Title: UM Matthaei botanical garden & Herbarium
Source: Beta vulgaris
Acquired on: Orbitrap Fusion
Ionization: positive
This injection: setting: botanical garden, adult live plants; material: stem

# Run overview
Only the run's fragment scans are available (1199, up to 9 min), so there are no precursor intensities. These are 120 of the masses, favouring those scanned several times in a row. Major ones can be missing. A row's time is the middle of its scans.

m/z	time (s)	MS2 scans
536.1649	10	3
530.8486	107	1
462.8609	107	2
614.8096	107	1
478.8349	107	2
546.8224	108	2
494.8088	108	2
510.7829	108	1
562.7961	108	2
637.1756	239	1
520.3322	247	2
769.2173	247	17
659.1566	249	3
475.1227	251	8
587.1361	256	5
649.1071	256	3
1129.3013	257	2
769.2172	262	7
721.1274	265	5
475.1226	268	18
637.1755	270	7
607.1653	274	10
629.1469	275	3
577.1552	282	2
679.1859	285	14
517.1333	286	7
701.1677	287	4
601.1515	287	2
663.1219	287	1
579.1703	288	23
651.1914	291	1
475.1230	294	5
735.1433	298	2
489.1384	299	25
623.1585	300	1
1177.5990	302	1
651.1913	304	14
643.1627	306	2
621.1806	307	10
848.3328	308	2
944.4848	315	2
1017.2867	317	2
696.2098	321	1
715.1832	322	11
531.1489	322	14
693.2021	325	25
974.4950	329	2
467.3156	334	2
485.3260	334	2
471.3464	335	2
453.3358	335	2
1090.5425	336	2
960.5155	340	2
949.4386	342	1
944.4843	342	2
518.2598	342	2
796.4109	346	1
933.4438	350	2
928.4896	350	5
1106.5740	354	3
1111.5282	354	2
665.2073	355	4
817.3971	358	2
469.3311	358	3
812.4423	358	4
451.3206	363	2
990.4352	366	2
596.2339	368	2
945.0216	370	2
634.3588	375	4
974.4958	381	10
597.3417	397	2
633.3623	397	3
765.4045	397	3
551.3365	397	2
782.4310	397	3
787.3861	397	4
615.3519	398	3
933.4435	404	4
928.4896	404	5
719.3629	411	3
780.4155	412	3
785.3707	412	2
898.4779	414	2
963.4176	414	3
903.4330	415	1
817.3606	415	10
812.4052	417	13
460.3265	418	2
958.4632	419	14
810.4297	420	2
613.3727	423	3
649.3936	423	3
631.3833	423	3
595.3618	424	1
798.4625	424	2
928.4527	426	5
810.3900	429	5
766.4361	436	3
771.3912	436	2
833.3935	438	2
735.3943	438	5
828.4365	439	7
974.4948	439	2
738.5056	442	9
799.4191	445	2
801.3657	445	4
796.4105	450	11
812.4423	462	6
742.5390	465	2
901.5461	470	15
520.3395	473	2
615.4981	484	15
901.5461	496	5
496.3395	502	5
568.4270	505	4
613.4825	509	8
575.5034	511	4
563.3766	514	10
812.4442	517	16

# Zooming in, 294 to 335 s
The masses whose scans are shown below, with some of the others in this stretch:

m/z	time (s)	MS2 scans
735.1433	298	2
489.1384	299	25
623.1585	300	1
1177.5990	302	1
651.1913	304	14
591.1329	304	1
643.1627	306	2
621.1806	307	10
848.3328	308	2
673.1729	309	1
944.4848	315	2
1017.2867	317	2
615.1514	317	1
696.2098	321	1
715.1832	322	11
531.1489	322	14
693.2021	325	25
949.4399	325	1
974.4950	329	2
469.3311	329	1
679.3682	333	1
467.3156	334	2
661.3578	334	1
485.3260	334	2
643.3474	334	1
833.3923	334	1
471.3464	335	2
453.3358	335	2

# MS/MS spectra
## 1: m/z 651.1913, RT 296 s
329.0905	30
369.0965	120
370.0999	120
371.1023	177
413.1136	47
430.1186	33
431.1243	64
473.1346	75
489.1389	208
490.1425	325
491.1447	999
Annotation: The ion is C30H35O16+. A better scan would help confirm this. Some main peaks are unassigned, so the spectrum may be mixed.

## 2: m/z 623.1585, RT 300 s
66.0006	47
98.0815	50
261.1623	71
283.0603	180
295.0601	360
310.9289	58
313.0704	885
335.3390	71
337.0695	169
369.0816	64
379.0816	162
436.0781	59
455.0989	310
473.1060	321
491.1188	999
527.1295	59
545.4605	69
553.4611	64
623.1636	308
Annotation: Ion formula probably C28H31O16+.
Annotated peaks:
- m/z 623.1636 precursor
- m/z 491.1188 C23H23O12+
- m/z 473.1060 C23H21O11+
- m/z 455.0989 C23H19O10+
- m/z 379.0816 C21H15O7+
- m/z 369.0816 C16H17O10+
- m/z 337.0695 C19H13O6+
- m/z 313.0704 C17H13O6+
- m/z 295.0601 C17H11O5+
- m/z 283.0603 C16H11O5+

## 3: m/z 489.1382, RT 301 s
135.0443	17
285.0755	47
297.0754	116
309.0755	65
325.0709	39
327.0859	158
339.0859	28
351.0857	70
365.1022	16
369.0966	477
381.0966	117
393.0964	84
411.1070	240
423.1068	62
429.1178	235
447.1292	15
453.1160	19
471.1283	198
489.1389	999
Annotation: The ion is C24H25O11+. Likely class: Flavonoids. Possibly formed in the source.
Annotated peaks:
- m/z 489.1389 precursor
- m/z 471.1283 C24H23O10+ (loss of H2O)
- m/z 429.1178 C22H21O9+ (loss of C2H4O2)
- m/z 423.1068 C23H19O8+
- m/z 411.1070 C22H19O8+ (loss of C2H6O3)
- m/z 393.0964 C22H17O7+
- m/z 381.0966 C21H17O7+
- m/z 369.0966 C20H17O7+
- m/z 351.0857 C20H15O6+
- m/z 339.0859 C19H15O6+
- m/z 327.0859 C18H15O6+
- m/z 325.0709 C18H13O6+
- m/z 309.0755 C18H13O5+
- m/z 297.0754 C17H13O5+
- m/z 285.0755 C16H13O5+

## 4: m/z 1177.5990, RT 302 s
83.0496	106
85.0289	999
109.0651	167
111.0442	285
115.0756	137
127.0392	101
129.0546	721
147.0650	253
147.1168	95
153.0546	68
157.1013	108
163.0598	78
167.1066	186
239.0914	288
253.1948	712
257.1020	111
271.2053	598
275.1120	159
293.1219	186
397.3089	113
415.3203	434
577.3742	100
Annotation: The ion is C57H93O25+. Likely class: Steroids and steroid derivatives.
Annotated peaks:
- m/z 415.3203 C27H43O3+
- m/z 397.3089 C27H41O2+
- m/z 293.1219 C12H21O8+
- m/z 275.1120 C12H19O7+
- m/z 271.2053 C19H27O+
- m/z 257.1020 C12H17O6+
- m/z 253.1948 C19H25+
- m/z 239.0914 C12H15O5+
- m/z 167.1066 C10H15O2+
- m/z 163.0598 C6H11O5+
- m/z 157.1013 C12H13+
- m/z 153.0546 C8H9O3+
- m/z 147.1168 C11H15+
- m/z 147.0650 C6H11O4+
- m/z 129.0546 C6H9O3+
- m/z 127.0392 C6H7O3+
- m/z 115.0756 C6H11O2+
- m/z 111.0442 C6H7O2+
- m/z 109.0651 C7H9O+
- m/z 85.0289 C4H5O2+
- m/z 83.0496 C5H7O+

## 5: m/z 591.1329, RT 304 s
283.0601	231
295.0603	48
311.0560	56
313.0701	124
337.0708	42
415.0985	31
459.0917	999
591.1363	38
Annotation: Ion formula probably C27H27O15+. A better scan would help confirm this.
Annotated peaks:
- m/z 591.1363 precursor
- m/z 459.0917 C22H19O11+
- m/z 337.0708 C19H13O6+
- m/z 313.0701 C17H13O6+
- m/z 311.0560 C17H11O6+
- m/z 295.0603 C17H11O5+
- m/z 283.0601 C16H11O5+

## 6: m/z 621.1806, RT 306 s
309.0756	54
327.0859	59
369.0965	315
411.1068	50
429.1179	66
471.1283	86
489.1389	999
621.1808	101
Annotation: C29H33O15+; most likely C29H32O15 as [M+H]+. No structure assigned. Likely class: Flavonoids.
Annotated peaks:
- m/z 621.1808 precursor
- m/z 489.1389 C24H25O11+
- m/z 471.1283 C24H23O10+
- m/z 429.1179 C22H21O9+
- m/z 411.1068 C22H19O8+
- m/z 369.0965 C20H17O7+
- m/z 327.0859 C18H15O6+
- m/z 309.0756 C18H13O5+

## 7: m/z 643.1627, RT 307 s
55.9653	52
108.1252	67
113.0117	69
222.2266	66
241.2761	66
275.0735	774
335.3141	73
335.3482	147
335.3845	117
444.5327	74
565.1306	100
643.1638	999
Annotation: Elutes with scan 6, and the two masses fit one molecule, C29H32O15, as [M+H]+ there and [M+Na]+ here. The ion is then C29H32NaO15+.
Annotated peaks:
- m/z 643.1638 precursor
- m/z 565.1306 C27H26NaO12+ (loss of C2H6O3)
- m/z 275.0735 C9H16NaO8+

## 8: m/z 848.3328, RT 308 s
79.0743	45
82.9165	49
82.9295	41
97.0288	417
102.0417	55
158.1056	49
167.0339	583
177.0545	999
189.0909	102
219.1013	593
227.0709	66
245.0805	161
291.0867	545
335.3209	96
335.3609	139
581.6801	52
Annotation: C41H54NO18+; most likely C41H50O18 as [M+NH4]+. No structure assigned. Likely class: Lignan glycosides.
Annotated peaks:
- m/z 291.0867 C15H15O6+
- m/z 245.0805 C14H13O4+
- m/z 227.0709 C14H11O3+
- m/z 219.1013 C13H15O3+
- m/z 189.0909 C12H13O2+
- m/z 177.0545 C10H9O3+
- m/z 167.0339 C8H7O4+
- m/z 97.0288 C5H5O2+

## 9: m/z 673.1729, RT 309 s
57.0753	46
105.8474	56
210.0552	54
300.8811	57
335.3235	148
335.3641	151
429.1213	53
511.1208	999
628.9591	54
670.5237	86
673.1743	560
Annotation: Ion formula probably C30H34NaO16+.
Annotated peaks:
- m/z 673.1743 precursor
- m/z 511.1208 C24H24NaO11+

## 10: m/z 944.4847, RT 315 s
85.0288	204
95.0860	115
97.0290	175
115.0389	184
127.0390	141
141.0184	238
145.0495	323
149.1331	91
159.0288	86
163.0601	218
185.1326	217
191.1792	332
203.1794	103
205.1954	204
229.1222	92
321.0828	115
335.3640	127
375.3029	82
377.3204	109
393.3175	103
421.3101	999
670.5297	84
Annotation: C46H74NO19+; most likely C46H70O19 as [M+NH4]+. No structure assigned.
Annotated peaks:
- m/z 421.3101 C29H41O2+
- m/z 393.3175 C28H41O+
- m/z 377.3204 C28H41+
- m/z 321.0828 C12H17O10+
- m/z 229.1222 C15H17O2+
- m/z 205.1954 C15H25+
- m/z 203.1794 C15H23+
- m/z 191.1792 C14H23+
- m/z 185.1326 C14H17+
- m/z 163.0601 C6H11O5+
- m/z 159.0288 C6H7O5+
- m/z 149.1331 C11H17+
- m/z 145.0495 C6H9O4+
- m/z 141.0184 C6H5O4+
- m/z 127.0390 C6H7O3+
- m/z 115.0389 C5H7O3+
- m/z 97.0290 C5H5O2+
- m/z 95.0860 C7H11+
- m/z 85.0288 C4H5O2+

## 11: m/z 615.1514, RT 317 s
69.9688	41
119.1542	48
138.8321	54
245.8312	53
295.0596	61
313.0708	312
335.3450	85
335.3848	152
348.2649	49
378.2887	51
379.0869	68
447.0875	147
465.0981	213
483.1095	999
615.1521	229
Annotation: Losses from the precursor: C5H8O4 to 483.1095. Tentative formulas, best first: C33H27O12+ 0.25; C21H31N2O19+ 0.25. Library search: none.

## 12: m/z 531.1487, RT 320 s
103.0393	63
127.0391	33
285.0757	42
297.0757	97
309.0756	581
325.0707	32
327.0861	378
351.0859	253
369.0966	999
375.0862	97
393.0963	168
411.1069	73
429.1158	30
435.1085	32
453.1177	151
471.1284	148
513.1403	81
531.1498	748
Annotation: C26H27O12+; most likely C26H26O12 as [M+H]+. No structure assigned. Likely class: Flavonoids.
Annotated peaks:
- m/z 531.1498 precursor
- m/z 513.1403 C26H25O11+ (loss of H2O)
- m/z 471.1284 C24H23O10+ (loss of C2H4O2)
- m/z 453.1177 C24H21O9+ (loss of C2H6O3)
- m/z 411.1069 C22H19O8+
- m/z 393.0963 C22H17O7+
- m/z 369.0966 C20H17O7+
- m/z 351.0859 C20H15O6+
- m/z 327.0861 C18H15O6+
- m/z 309.0756 C18H13O5+
- m/z 297.0757 C17H13O5+
- m/z 285.0757 C16H13O5+
- m/z 103.0393 C4H7O3+

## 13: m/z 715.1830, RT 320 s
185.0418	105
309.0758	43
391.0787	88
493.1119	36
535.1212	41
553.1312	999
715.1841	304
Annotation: C32H36NaO17+; most likely C32H36O17 as [M+Na]+. No structure assigned. Likely class: Flavonoids.
Annotated peaks:
- m/z 715.1841 precursor
- m/z 553.1312 C26H26NaO12+
- m/z 535.1212 C26H24NaO11+
- m/z 391.0787 C20H16NaO7+
- m/z 309.0758 C18H13O5+
- m/z 185.0418 C6H10NaO5+

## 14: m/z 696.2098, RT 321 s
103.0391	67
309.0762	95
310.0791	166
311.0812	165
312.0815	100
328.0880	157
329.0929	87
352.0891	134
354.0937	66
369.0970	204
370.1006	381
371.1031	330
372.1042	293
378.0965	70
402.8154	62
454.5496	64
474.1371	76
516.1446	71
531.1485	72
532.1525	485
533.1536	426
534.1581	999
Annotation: Losses from the precursor: C6H10O5 to 534.1581, C12H20O10 to 372.1042. By mass alone: 103.0391 C4H7O3+. No formula scored well. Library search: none.

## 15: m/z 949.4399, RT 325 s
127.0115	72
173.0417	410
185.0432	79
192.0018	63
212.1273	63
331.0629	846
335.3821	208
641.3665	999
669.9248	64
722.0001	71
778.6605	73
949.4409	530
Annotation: Ion formula probably C46H70NaO19+.
Annotated peaks:
- m/z 949.4409 precursor
- m/z 331.0629 C11H16NaO10+
- m/z 173.0417 C5H10NaO5+

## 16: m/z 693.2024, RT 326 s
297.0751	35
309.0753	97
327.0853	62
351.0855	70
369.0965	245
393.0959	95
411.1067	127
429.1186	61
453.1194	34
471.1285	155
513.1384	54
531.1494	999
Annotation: Appears at about the same time as scan 13, and together they fit one molecule, C32H36O17, as [M+Na]+ there and [M+H]+ here. The ion is then C32H37O17+.
Annotated peaks:
- m/z 531.1494 C26H27O12+
- m/z 513.1384 C26H25O11+
- m/z 471.1285 C24H23O10+
- m/z 429.1186 C22H21O9+
- m/z 411.1067 C22H19O8+
- m/z 393.0959 C22H17O7+
- m/z 369.0965 C20H17O7+
- m/z 351.0855 C20H15O6+
- m/z 327.0853 C18H15O6+
- m/z 309.0753 C18H13O5+

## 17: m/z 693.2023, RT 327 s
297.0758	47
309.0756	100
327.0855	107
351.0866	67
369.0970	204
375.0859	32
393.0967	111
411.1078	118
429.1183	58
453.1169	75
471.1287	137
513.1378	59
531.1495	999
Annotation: Appears at about the same time as scan 13, and the two masses fit one molecule, C32H36O17, as [M+Na]+ there and [M+H]+ here. That would make the ion C32H37O17+.
Annotated peaks:
- m/z 531.1495 C26H27O12+
- m/z 513.1378 C26H25O11+
- m/z 471.1287 C24H23O10+
- m/z 453.1169 C24H21O9+
- m/z 429.1183 C22H21O9+
- m/z 411.1078 C22H19O8+
- m/z 393.0967 C22H17O7+
- m/z 369.0970 C20H17O7+
- m/z 351.0866 C20H15O6+
- m/z 327.0855 C18H15O6+
- m/z 309.0756 C18H13O5+
- m/z 297.0758 C17H13O5+

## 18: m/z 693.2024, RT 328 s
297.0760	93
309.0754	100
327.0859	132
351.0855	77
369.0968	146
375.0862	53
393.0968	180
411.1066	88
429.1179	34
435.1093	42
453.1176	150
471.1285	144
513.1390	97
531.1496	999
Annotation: Elutes with scan 13, and together they fit one molecule, C32H36O17, as [M+Na]+ there and [M+H]+ here. The ion is then C32H37O17+.
Annotated peaks:
- m/z 531.1496 C26H27O12+
- m/z 513.1390 C26H25O11+
- m/z 471.1285 C24H23O10+
- m/z 453.1176 C24H21O9+
- m/z 435.1093 C24H19O8+
- m/z 411.1066 C22H19O8+
- m/z 393.0968 C22H17O7+
- m/z 375.0862 C22H15O6+
- m/z 369.0968 C20H17O7+
- m/z 351.0855 C20H15O6+
- m/z 327.0859 C18H15O6+
- m/z 309.0754 C18H13O5+
- m/z 297.0760 C17H13O5+

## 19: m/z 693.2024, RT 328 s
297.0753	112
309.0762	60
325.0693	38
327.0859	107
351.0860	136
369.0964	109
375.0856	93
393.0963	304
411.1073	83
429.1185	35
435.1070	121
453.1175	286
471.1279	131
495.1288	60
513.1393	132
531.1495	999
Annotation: Appears at about the same time as scan 13, and the two masses fit one molecule, C32H36O17, as [M+Na]+ there and [M+H]+ here. That would make the ion C32H37O17+.
Annotated peaks:
- m/z 531.1495 C26H27O12+
- m/z 513.1393 C26H25O11+
- m/z 495.1288 C26H23O10+
- m/z 471.1279 C24H23O10+
- m/z 453.1175 C24H21O9+
- m/z 435.1070 C24H19O8+
- m/z 411.1073 C22H19O8+
- m/z 393.0963 C22H17O7+
- m/z 375.0856 C22H15O6+
- m/z 369.0964 C20H17O7+
- m/z 351.0860 C20H15O6+
- m/z 327.0859 C18H15O6+
- m/z 309.0762 C18H13O5+
- m/z 297.0753 C17H13O5+

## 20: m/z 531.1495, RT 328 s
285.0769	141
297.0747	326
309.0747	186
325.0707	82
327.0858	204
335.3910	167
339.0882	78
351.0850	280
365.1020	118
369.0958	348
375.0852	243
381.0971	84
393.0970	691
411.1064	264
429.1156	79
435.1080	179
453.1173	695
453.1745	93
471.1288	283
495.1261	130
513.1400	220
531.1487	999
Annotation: C26H27O12+; most likely C26H26O12 as [M+H]+. No structure assigned. Likely class: Flavonoids.
Annotated peaks:
- m/z 531.1487 precursor
- m/z 513.1400 C26H25O11+ (loss of H2O)
- m/z 471.1288 C24H23O10+ (loss of C2H4O2)
- m/z 453.1173 C24H21O9+ (loss of C2H6O3)
- m/z 435.1080 C24H19O8+
- m/z 411.1064 C22H19O8+
- m/z 393.0970 C22H17O7+
- m/z 381.0971 C21H17O7+
- m/z 369.0958 C20H17O7+
- m/z 365.1020 C21H17O6+
- m/z 351.0850 C20H15O6+
- m/z 339.0882 C19H15O6+
- m/z 327.0858 C18H15O6+
- m/z 325.0707 C18H13O6+
- m/z 309.0747 C18H13O5+
- m/z 297.0747 C17H13O5+
- m/z 285.0769 C16H13O5+

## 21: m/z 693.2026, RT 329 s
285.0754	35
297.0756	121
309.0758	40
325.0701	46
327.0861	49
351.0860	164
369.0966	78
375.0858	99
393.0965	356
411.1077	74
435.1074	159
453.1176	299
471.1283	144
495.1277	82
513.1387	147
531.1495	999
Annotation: Elutes with scan 13, and together they fit one molecule, C32H36O17, as [M+Na]+ there and [M+H]+ here. So this ion is probably C32H37O17+.
Annotated peaks:
- m/z 531.1495 C26H27O12+
- m/z 513.1387 C26H25O11+
- m/z 495.1277 C26H23O10+
- m/z 471.1283 C24H23O10+
- m/z 453.1176 C24H21O9+
- m/z 435.1074 C24H19O8+
- m/z 411.1077 C22H19O8+
- m/z 393.0965 C22H17O7+
- m/z 375.0858 C22H15O6+
- m/z 369.0966 C20H17O7+
- m/z 351.0860 C20H15O6+
- m/z 327.0861 C18H15O6+
- m/z 325.0701 C18H13O6+
- m/z 309.0758 C18H13O5+
- m/z 297.0756 C17H13O5+

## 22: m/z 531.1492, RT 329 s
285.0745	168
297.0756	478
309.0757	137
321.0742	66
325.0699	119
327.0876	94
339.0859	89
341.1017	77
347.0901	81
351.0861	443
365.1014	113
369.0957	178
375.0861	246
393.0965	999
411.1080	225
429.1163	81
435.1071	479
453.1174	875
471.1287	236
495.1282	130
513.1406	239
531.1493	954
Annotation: C26H27O12+; most likely C26H26O12 as [M+H]+. No structure assigned. Likely class: Flavonoids.
Annotated peaks:
- m/z 531.1493 precursor
- m/z 513.1406 C26H25O11+ (loss of H2O)
- m/z 495.1282 C26H23O10+ (loss of 2 H2O)
- m/z 471.1287 C24H23O10+ (loss of C2H4O2)
- m/z 453.1174 C24H21O9+ (loss of C2H6O3)
- m/z 435.1071 C24H19O8+
- m/z 429.1163 C22H21O9+
- m/z 411.1080 C22H19O8+
- m/z 393.0965 C22H17O7+
- m/z 369.0957 C20H17O7+
- m/z 365.1014 C21H17O6+
- m/z 351.0861 C20H15O6+
- m/z 347.0901 C21H15O5+
- m/z 341.1017 C19H17O6+
- m/z 339.0859 C19H15O6+
- m/z 327.0876 C18H15O6+
- m/z 325.0699 C18H13O6+
- m/z 309.0757 C18H13O5+
- m/z 297.0756 C17H13O5+

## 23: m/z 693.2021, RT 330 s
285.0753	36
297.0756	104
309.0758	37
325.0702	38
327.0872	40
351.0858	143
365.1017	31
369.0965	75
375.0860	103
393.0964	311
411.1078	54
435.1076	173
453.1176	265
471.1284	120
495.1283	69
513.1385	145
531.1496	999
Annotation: Elutes with scan 13, and the two masses fit one molecule, C32H36O17, as [M+Na]+ there and [M+H]+ here. That would make the ion C32H37O17+.
Annotated peaks:
- m/z 531.1496 C26H27O12+
- m/z 513.1385 C26H25O11+
- m/z 495.1283 C26H23O10+
- m/z 471.1284 C24H23O10+
- m/z 453.1176 C24H21O9+
- m/z 435.1076 C24H19O8+
- m/z 411.1078 C22H19O8+
- m/z 393.0964 C22H17O7+
- m/z 375.0860 C22H15O6+
- m/z 369.0965 C20H17O7+
- m/z 351.0858 C20H15O6+
- m/z 297.0756 C17H13O5+

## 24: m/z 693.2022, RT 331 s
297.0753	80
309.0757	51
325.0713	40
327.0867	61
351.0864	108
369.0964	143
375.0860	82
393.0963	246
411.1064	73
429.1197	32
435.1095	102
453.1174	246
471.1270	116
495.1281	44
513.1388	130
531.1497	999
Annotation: Appears at about the same time as scan 13, and the two masses fit one molecule, C32H36O17, as [M+Na]+ there and [M+H]+ here. That would make the ion C32H37O17+.
Annotated peaks:
- m/z 531.1497 C26H27O12+
- m/z 513.1388 C26H25O11+
- m/z 495.1281 C26H23O10+
- m/z 471.1270 C24H23O10+
- m/z 453.1174 C24H21O9+
- m/z 435.1095 C24H19O8+
- m/z 411.1064 C22H19O8+
- m/z 393.0963 C22H17O7+
- m/z 375.0860 C22H15O6+
- m/z 369.0964 C20H17O7+
- m/z 351.0864 C20H15O6+
- m/z 327.0867 C18H15O6+
- m/z 325.0713 C18H13O6+
- m/z 309.0757 C18H13O5+
- m/z 297.0753 C17H13O5+

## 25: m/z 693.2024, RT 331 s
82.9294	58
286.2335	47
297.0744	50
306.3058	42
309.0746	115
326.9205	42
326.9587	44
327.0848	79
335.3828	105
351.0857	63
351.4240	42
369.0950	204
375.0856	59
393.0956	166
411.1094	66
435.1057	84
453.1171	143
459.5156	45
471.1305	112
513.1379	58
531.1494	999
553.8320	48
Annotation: Appears at about the same time as scan 13, and the two masses fit one molecule, C32H36O17, as [M+Na]+ there and [M+H]+ here. So this ion is probably C32H37O17+.
Annotated peaks:
- m/z 531.1494 C26H27O12+
- m/z 513.1379 C26H25O11+
- m/z 471.1305 C24H23O10+
- m/z 453.1171 C24H21O9+
- m/z 435.1057 C24H19O8+
- m/z 411.1094 C22H19O8+
- m/z 393.0956 C22H17O7+
- m/z 375.0856 C22H15O6+
- m/z 351.0857 C20H15O6+
- m/z 309.0746 C18H13O5+

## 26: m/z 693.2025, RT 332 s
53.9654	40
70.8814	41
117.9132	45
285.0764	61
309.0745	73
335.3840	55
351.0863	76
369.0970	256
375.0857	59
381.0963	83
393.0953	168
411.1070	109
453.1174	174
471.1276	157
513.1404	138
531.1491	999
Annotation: Comes out with scan 13, and together they fit one molecule, C32H36O17, as [M+Na]+ there and [M+H]+ here. The ion is then C32H37O17+.
Annotated peaks:
- m/z 531.1491 C26H27O12+
- m/z 513.1404 C26H25O11+
- m/z 471.1276 C24H23O10+
- m/z 453.1174 C24H21O9+
- m/z 411.1070 C22H19O8+
- m/z 393.0953 C22H17O7+
- m/z 381.0963 C21H17O7+
- m/z 375.0857 C22H15O6+
- m/z 369.0970 C20H17O7+
- m/z 351.0863 C20H15O6+
- m/z 309.0745 C18H13O5+
- m/z 285.0764 C16H13O5+

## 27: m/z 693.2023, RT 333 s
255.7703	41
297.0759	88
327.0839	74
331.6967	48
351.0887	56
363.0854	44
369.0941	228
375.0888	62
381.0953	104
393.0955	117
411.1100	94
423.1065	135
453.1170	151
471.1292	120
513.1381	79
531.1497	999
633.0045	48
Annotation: This mass peaks at the same time as that of scan 13, and together they fit one molecule, C32H36O17, as [M+Na]+ there and [M+H]+ here. The ion is then C32H37O17+.
Annotated peaks:
- m/z 531.1497 C26H27O12+
- m/z 513.1381 C26H25O11+
- m/z 471.1292 C24H23O10+
- m/z 453.1170 C24H21O9+
- m/z 423.1065 C23H19O8+
- m/z 411.1100 C22H19O8+
- m/z 393.0955 C22H17O7+
- m/z 381.0953 C21H17O7+
- m/z 363.0854 C21H15O6+
- m/z 297.0759 C17H13O5+

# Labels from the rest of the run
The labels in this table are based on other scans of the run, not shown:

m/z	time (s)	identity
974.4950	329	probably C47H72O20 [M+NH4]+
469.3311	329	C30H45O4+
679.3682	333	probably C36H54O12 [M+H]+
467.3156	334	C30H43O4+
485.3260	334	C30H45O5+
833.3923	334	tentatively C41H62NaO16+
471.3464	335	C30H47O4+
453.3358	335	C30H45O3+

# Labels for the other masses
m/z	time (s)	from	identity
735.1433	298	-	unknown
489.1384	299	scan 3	C24H25O11+
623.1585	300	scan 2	tentatively C28H31O16+
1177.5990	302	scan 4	C57H93O25+
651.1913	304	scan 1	probably C30H35O16+ (the spectrum may be mixed)
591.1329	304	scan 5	tentatively C27H27O15+
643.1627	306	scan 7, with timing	probably [M+Na]+ of the molecule that gives 621.1806 (C29H32O15)
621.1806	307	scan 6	probably C29H32O15 [M+H]+
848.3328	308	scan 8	probably C41H50O18 [M+NH4]+
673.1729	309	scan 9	tentatively C30H34NaO16+
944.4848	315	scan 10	probably C46H70O19 [M+NH4]+
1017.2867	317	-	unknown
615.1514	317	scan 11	unknown
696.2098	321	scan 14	unknown
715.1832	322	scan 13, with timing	probably [M+Na]+ of the molecule that gives 693.2021 (C32H36O17)
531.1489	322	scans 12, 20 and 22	probably C26H26O12 [M+H]+
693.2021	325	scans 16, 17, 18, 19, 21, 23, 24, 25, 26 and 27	probably C32H36O17 [M+H]+
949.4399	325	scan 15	tentatively C46H70NaO19+
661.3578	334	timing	probably [M+H-H2O]+ of the molecule that gives 679.3682 (C36H54O12)
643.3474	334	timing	probably [M+H-2H2O]+ of the molecule that gives 679.3682 (C36H54O12)

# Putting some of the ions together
- At 307 s, 2 masses probably come from one molecule, C29H32O15: 621.1806 [M+H]+ and 643.1627 [M+Na]+.
- At 325 s, 2 masses probably come from one molecule, C32H36O17: 693.2021 [M+H]+ and 715.1832 [M+Na]+.
- At 333 s, 3 masses probably come from one molecule, C36H54O12: 679.3682 [M+H]+, 661.3578 [M+H-H2O]+ and 643.3474 [M+H-2H2O]+.